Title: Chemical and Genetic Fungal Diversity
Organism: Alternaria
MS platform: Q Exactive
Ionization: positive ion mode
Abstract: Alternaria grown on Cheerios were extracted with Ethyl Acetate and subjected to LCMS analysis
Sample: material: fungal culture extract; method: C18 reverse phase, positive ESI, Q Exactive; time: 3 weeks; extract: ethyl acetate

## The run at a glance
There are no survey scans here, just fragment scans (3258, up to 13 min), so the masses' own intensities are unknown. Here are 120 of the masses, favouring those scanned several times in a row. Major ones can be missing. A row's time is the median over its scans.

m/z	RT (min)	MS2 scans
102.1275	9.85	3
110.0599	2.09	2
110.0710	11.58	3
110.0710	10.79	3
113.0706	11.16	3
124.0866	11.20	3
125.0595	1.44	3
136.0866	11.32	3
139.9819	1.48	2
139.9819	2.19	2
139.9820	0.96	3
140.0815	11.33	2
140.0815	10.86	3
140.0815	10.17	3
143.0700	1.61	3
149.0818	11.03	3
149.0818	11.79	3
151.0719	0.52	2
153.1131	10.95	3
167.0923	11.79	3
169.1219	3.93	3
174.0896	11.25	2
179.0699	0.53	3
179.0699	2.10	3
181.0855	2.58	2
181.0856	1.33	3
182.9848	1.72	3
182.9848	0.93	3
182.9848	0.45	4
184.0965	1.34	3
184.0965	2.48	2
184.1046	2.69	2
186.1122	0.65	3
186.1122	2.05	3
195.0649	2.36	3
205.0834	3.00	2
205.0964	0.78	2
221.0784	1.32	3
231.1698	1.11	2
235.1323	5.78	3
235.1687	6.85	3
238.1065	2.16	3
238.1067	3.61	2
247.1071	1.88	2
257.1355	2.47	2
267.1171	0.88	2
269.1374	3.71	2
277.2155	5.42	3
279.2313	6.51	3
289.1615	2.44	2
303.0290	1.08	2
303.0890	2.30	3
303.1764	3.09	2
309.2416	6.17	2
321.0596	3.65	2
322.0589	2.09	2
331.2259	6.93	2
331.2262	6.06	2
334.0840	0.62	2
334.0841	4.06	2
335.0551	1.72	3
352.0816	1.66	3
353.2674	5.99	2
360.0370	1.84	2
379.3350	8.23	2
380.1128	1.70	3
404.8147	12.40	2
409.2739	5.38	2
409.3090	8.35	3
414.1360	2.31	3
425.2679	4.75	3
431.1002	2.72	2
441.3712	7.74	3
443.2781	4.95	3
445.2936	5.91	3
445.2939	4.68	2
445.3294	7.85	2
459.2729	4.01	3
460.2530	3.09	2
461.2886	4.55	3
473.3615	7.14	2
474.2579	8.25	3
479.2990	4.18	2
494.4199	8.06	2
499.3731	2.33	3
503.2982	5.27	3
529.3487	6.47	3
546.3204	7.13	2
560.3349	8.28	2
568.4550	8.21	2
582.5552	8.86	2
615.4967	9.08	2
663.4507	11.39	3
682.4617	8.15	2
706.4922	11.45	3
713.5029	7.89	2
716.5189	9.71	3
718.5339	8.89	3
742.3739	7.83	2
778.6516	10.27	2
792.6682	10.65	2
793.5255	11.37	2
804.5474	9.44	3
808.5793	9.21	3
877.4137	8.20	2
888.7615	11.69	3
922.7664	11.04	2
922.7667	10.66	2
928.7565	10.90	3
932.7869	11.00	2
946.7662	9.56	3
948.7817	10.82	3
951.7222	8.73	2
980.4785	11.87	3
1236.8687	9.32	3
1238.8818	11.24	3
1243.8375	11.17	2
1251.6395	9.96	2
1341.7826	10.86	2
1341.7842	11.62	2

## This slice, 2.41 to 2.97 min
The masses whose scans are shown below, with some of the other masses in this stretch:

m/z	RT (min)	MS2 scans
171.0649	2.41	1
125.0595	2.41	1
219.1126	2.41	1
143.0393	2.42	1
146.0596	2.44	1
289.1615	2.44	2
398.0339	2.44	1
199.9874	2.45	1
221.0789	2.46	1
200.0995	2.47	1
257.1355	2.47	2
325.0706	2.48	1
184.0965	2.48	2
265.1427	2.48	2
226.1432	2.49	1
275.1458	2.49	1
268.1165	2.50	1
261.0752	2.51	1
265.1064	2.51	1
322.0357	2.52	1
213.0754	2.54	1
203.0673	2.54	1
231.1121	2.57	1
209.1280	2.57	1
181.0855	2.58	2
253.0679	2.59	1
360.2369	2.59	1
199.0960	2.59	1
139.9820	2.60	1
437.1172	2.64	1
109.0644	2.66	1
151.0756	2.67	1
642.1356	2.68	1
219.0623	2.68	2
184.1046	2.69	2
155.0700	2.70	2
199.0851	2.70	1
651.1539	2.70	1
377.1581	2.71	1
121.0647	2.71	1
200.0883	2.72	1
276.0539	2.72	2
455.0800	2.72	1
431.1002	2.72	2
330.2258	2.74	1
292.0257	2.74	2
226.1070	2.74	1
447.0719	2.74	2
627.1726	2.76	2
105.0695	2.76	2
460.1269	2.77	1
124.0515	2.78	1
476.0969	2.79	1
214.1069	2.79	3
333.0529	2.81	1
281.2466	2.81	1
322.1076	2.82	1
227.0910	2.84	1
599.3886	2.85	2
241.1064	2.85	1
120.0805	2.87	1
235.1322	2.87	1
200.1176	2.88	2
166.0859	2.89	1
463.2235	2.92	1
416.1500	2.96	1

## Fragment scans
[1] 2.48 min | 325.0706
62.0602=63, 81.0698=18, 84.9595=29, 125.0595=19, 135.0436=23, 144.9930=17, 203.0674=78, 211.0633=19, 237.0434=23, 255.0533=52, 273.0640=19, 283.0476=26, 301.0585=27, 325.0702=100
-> Low-mass fragments fit 125.0595 C7H9O2+, 81.0698 C6H9+, 62.0602 C2H8NO+.

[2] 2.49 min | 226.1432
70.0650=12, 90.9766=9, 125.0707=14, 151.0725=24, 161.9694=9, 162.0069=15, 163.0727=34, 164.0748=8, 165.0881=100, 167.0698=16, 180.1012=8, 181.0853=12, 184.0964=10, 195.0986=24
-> Fragment formulas: 181.0853 C10H13O3+, 167.0698 C9H11O3+, 70.0650 C4H8N+. Ion formula probably C12H20NO3+. Some main peaks are unassigned, so the spectrum may be mixed.

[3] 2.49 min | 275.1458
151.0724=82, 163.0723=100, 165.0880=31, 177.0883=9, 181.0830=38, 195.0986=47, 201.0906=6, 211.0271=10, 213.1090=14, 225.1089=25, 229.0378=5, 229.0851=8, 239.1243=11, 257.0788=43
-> Assigned product ions: 195.0986 C7H11N6O+, 163.0723 C6H7N6+. Ion formula probably C9H19N6O4+.
Candidates for C9H18N6O4 [M+H]+, with the chance of each: COCN(CO)c1nc(N)nc(N(CO)COC)n1 (in silico), p=9% | COCN(COC)c1nc(N)nc(N(CO)CO)n1, p=7% | COCNc1nc(NCOC)nc(N(CO)CO)n1, p=4% | something else, p=80%

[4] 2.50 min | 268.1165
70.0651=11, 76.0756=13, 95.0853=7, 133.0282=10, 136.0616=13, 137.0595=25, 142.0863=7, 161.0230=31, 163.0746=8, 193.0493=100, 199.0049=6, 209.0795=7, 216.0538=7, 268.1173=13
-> Peaks explained: 193.0493 C10H9O4+, 137.0595 C8H9O2+. Ion formula probably C13H18NO5+.

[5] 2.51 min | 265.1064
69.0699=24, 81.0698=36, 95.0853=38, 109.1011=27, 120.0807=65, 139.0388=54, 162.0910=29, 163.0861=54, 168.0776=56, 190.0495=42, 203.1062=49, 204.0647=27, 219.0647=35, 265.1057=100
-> Losses from the precursor: C2H6O to 219.0647. Low-mass fragments fit 139.0388 C7H7O3+, 120.0807 C8H10N+, 109.1011 C8H13+, 95.0853 C7H11+, 81.0698 C6H9+.

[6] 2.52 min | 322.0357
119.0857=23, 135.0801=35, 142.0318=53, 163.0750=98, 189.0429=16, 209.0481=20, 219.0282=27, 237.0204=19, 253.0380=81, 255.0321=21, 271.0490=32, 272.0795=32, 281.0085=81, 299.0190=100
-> Likely iron adduct ion: FeC13H16NO5+. A better scan would help confirm this.

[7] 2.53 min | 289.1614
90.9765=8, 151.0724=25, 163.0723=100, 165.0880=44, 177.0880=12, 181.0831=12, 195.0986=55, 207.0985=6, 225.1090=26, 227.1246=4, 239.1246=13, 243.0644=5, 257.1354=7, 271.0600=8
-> Assigned ions: 239.1246 C9H15N6O2+, 225.1090 C8H13N6O2+, 195.0986 C7H11N6O+, 177.0880 C7H9N6+. Ion formula probably C10H21N6O4+.

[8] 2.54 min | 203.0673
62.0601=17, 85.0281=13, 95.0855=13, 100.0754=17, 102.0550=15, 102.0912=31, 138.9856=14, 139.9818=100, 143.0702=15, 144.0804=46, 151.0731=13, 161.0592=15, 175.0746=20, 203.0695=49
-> Composition C10H12NaO3+; not identified further. This ion alone may not settle the call.

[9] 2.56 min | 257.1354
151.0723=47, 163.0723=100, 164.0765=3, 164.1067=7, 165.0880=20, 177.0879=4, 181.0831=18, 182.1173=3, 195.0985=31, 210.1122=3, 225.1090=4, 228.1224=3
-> Tentative formulas, best first: C11H22NaO5+ 0.10. Low-mass fragments fit 164.1067 C10H14NO+.

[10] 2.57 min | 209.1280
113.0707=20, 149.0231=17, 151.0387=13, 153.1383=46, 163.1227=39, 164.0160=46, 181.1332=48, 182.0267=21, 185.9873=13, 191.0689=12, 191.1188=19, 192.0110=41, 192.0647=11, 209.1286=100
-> Composition C11H17N2O2+; not identified further.

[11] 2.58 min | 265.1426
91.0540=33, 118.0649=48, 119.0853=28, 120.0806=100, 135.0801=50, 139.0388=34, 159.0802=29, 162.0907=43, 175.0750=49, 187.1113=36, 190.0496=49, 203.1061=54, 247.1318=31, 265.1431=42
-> Losses from the precursor: H2O to 247.1318, C6H10O4 to 119.0853. Low-mass fragments fit 139.0388 C7H7O3+, 135.0801 C9H11O+, 120.0806 C8H10N+, 118.0649 C8H8N+, 91.0540 C7H7+.

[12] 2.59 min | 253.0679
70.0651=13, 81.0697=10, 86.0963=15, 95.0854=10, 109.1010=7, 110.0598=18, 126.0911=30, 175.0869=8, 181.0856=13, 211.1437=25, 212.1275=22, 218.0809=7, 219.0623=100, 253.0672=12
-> Low-mass fragments fit 110.0598 C6H8NO+, 95.0854 C7H11+, 81.0697 C6H9+, 70.0651 C4H8N+.

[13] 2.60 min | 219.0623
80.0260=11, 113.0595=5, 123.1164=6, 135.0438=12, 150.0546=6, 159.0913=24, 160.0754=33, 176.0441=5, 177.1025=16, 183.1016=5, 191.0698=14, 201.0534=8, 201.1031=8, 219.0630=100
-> Ion formula probably C10H12NaO4+. A better scan would help confirm this.

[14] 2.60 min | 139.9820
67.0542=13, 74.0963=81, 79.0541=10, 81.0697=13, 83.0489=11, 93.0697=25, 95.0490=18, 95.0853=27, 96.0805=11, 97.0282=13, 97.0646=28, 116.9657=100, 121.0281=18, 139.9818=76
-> Not annotated.

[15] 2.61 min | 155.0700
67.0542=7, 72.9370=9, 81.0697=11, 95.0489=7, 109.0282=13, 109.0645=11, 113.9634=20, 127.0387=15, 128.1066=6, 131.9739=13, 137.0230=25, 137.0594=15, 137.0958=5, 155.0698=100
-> Losses from the precursor: H2O to 137.0594, C2H4 to 127.0387, C2H6O to 109.0282, C2H2O3 to 81.0697. Low-mass fragments fit 127.0387 C6H7O3+, 109.0645 C7H9O+, 109.0282 C6H5O2+, 95.0489 C6H7O+, 81.0697 C6H9+.

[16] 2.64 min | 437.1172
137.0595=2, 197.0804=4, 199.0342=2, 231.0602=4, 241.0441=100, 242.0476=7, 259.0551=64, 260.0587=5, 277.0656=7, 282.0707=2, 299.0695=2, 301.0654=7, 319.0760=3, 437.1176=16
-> No confident match or formula.

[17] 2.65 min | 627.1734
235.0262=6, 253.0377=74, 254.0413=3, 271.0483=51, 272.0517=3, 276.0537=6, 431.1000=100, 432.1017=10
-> Tentative formulas, best first: C29H31N4O10S+ 0.09.

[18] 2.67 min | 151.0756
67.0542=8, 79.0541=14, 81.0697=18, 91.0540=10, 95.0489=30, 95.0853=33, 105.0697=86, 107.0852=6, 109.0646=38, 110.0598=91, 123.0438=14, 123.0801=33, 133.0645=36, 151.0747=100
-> Assigned ions: 133.0645 C9H9O+, 109.0646 C7H9O+, 105.0697 C8H9+. Composition C9H11O2+; not identified further.

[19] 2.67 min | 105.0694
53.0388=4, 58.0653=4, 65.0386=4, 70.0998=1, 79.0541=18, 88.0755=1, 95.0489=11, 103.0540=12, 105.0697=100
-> Assigned product ions: 79.0541 C6H7+, 53.0388 C4H5+. Composition C8H9+; not identified further.

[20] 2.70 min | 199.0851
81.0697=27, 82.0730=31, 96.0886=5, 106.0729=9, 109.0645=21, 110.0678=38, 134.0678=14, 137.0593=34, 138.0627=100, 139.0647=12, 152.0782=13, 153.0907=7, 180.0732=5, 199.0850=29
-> Low-mass fragments fit 153.0907 C9H13O2+, 109.0645 C7H9O+, 81.0697 C6H9+.

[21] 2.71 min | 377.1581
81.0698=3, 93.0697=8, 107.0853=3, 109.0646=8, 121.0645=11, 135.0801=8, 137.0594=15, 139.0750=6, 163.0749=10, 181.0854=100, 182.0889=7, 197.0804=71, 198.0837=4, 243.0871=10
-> Fragment formulas: 197.0804 C10H13O4+, 181.0854 C10H13O3+, 137.0594 C8H9O2+, 121.0645 C8H9O+. C20H25O7+; most likely C20H24O7 as [M+H]+. No structure assigned.

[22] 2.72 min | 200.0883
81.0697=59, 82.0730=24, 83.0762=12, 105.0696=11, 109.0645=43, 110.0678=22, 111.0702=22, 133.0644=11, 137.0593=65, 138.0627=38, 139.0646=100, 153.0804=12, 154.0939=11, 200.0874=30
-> No confident match or formula.

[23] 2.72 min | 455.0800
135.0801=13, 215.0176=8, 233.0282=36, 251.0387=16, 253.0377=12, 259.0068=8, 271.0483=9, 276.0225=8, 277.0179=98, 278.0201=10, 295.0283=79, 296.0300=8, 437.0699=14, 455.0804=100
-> Tentative formulas, best first: C15H20KN4O10+ 0.32. Losses from the precursor: H2O to 437.0699. Low-mass fragments fit 135.0801 C9H11O+.

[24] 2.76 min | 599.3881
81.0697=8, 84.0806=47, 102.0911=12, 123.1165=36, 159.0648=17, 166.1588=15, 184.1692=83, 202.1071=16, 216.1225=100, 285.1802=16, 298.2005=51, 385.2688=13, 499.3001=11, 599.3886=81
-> Fragments: 216.1225 C10H18NO4+, 184.1692 C11H22NO+. Ion formula probably C31H55N2O9+.

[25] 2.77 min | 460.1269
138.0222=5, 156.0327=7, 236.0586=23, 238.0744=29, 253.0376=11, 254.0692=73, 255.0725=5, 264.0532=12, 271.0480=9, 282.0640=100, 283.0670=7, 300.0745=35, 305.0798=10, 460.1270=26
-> Unknown.

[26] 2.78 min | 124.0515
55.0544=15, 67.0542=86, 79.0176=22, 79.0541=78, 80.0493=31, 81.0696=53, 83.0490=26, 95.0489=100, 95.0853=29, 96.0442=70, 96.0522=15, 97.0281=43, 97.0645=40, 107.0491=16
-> Low-mass fragments fit 97.0281 C5H5O2+, 96.0442 C5H6NO+, 95.0489 C6H7O+, 79.0541 C6H7+, 67.0542 C5H7+.

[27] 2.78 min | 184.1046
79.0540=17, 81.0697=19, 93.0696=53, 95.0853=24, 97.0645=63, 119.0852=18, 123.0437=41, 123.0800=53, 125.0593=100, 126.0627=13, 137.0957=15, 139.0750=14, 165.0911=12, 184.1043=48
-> C10H15O3+; most likely C10H14O3 as [M+H]+. No structure assigned. What was isolated is the M+1 isotope of that ion.

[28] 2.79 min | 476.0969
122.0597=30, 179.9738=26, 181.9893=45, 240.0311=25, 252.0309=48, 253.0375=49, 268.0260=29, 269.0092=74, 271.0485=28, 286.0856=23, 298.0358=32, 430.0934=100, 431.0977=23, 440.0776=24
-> Low-mass fragments fit 122.0597 C7H8NO+.

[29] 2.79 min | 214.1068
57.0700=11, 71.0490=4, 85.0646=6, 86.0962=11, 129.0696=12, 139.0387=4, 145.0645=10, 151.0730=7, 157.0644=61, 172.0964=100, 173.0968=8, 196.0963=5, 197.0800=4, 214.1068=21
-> Fragment formulas: 172.0964 C8H14NO3+, 86.0962 C5H12N+, 85.0646 C5H9O+, 57.0700 C4H9+. Ion formula probably C10H16NO4+.

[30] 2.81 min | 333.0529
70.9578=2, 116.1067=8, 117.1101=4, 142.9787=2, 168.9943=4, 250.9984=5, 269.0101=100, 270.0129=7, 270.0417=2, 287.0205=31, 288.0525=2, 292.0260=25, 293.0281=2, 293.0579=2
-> Ion formula probably C15H13N2O5S+. This ion alone may not settle the call. Some main peaks are unassigned, so the spectrum may be mixed.

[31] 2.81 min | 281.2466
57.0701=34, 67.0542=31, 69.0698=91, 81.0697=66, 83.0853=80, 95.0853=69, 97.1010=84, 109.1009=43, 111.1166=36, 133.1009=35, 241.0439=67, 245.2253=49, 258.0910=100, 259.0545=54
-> Losses from the precursor: 2 H2O to 245.2253. Low-mass fragments fit 97.1010 C7H13+, 95.0853 C7H11+, 83.0853 C6H11+, 81.0697 C6H9+, 69.0698 C5H9+.

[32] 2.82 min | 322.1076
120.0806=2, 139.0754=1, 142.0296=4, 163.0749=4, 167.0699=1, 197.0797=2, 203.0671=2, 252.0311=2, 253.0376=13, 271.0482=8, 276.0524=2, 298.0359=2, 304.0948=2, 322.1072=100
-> Low-mass fragments fit 139.0754 C8H11O2+, 120.0806 C8H10N+.

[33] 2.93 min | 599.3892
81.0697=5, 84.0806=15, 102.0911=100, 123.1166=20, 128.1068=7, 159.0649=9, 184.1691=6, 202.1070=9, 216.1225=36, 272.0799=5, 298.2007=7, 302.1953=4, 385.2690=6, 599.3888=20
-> Tentative formulas, best first: C31H55N2O9+ 0.37. Low-mass fragments fit 159.0649 C7H11O4+, 128.1068 C7H14NO+, 123.1166 C9H15+, 102.0911 C5H12NO+, 84.0806 C5H10N+.

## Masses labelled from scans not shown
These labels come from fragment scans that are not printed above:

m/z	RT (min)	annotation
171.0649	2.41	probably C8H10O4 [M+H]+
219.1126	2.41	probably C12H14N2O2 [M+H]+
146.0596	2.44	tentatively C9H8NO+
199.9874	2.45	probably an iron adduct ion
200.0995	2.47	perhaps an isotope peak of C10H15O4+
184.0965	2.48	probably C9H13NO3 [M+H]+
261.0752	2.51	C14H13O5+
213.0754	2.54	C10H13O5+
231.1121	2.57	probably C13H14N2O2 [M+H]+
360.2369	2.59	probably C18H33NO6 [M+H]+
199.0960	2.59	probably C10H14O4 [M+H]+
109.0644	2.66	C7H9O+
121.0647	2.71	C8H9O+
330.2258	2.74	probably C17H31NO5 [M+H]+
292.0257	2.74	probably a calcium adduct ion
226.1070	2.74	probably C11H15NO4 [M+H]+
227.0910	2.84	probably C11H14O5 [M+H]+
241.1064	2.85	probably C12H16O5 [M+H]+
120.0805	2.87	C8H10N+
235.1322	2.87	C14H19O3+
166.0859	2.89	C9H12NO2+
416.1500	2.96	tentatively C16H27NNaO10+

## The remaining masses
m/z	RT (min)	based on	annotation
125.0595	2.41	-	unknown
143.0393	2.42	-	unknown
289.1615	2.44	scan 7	tentatively C10H21N6O4+
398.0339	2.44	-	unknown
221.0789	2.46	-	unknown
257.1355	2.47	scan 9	unknown
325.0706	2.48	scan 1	unknown
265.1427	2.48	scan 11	unknown
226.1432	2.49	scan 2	tentatively C12H20NO3+ (the spectrum may be mixed)
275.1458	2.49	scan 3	tentatively C9H19N6O4+
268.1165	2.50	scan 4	tentatively C13H18NO5+
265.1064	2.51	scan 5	unknown
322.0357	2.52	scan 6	probably an iron adduct ion
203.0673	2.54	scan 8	probably C10H12NaO3+
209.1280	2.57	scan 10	probably C11H17N2O2+
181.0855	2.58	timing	probably [M+H-H2O]+ of the molecule that gives 199.0960 (C10H14O4)
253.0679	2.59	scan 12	unknown
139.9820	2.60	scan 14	unknown
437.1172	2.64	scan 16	unknown
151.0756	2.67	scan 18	C9H11O2+
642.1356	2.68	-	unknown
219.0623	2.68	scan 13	tentatively C10H12NaO4+
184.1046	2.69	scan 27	perhaps an isotope peak of C10H15O3+
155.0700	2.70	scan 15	unknown
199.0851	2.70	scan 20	unknown
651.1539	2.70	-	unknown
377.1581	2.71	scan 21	probably C20H24O7 [M+H]+
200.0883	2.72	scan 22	unknown
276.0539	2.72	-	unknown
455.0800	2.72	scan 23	unknown
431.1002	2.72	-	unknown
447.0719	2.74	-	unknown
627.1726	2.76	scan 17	unknown
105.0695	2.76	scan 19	probably C8H9+
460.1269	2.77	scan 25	unknown
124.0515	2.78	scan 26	unknown
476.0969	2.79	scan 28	unknown
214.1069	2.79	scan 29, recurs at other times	tentatively C10H16NO4+ (perhaps background, or a peak's tail)
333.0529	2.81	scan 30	tentatively C15H13N2O5S+ (the spectrum may be mixed)
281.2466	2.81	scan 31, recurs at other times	unknown (perhaps background, or a peak's tail)
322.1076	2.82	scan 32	unknown
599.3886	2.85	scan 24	tentatively C31H55N2O9+
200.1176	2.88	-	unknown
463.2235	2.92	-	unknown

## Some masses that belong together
- At 2.59 min, 2 masses probably come from one molecule, C10H14O4: 199.0960 [M+H]+ and 181.0855 [M+H-H2O]+.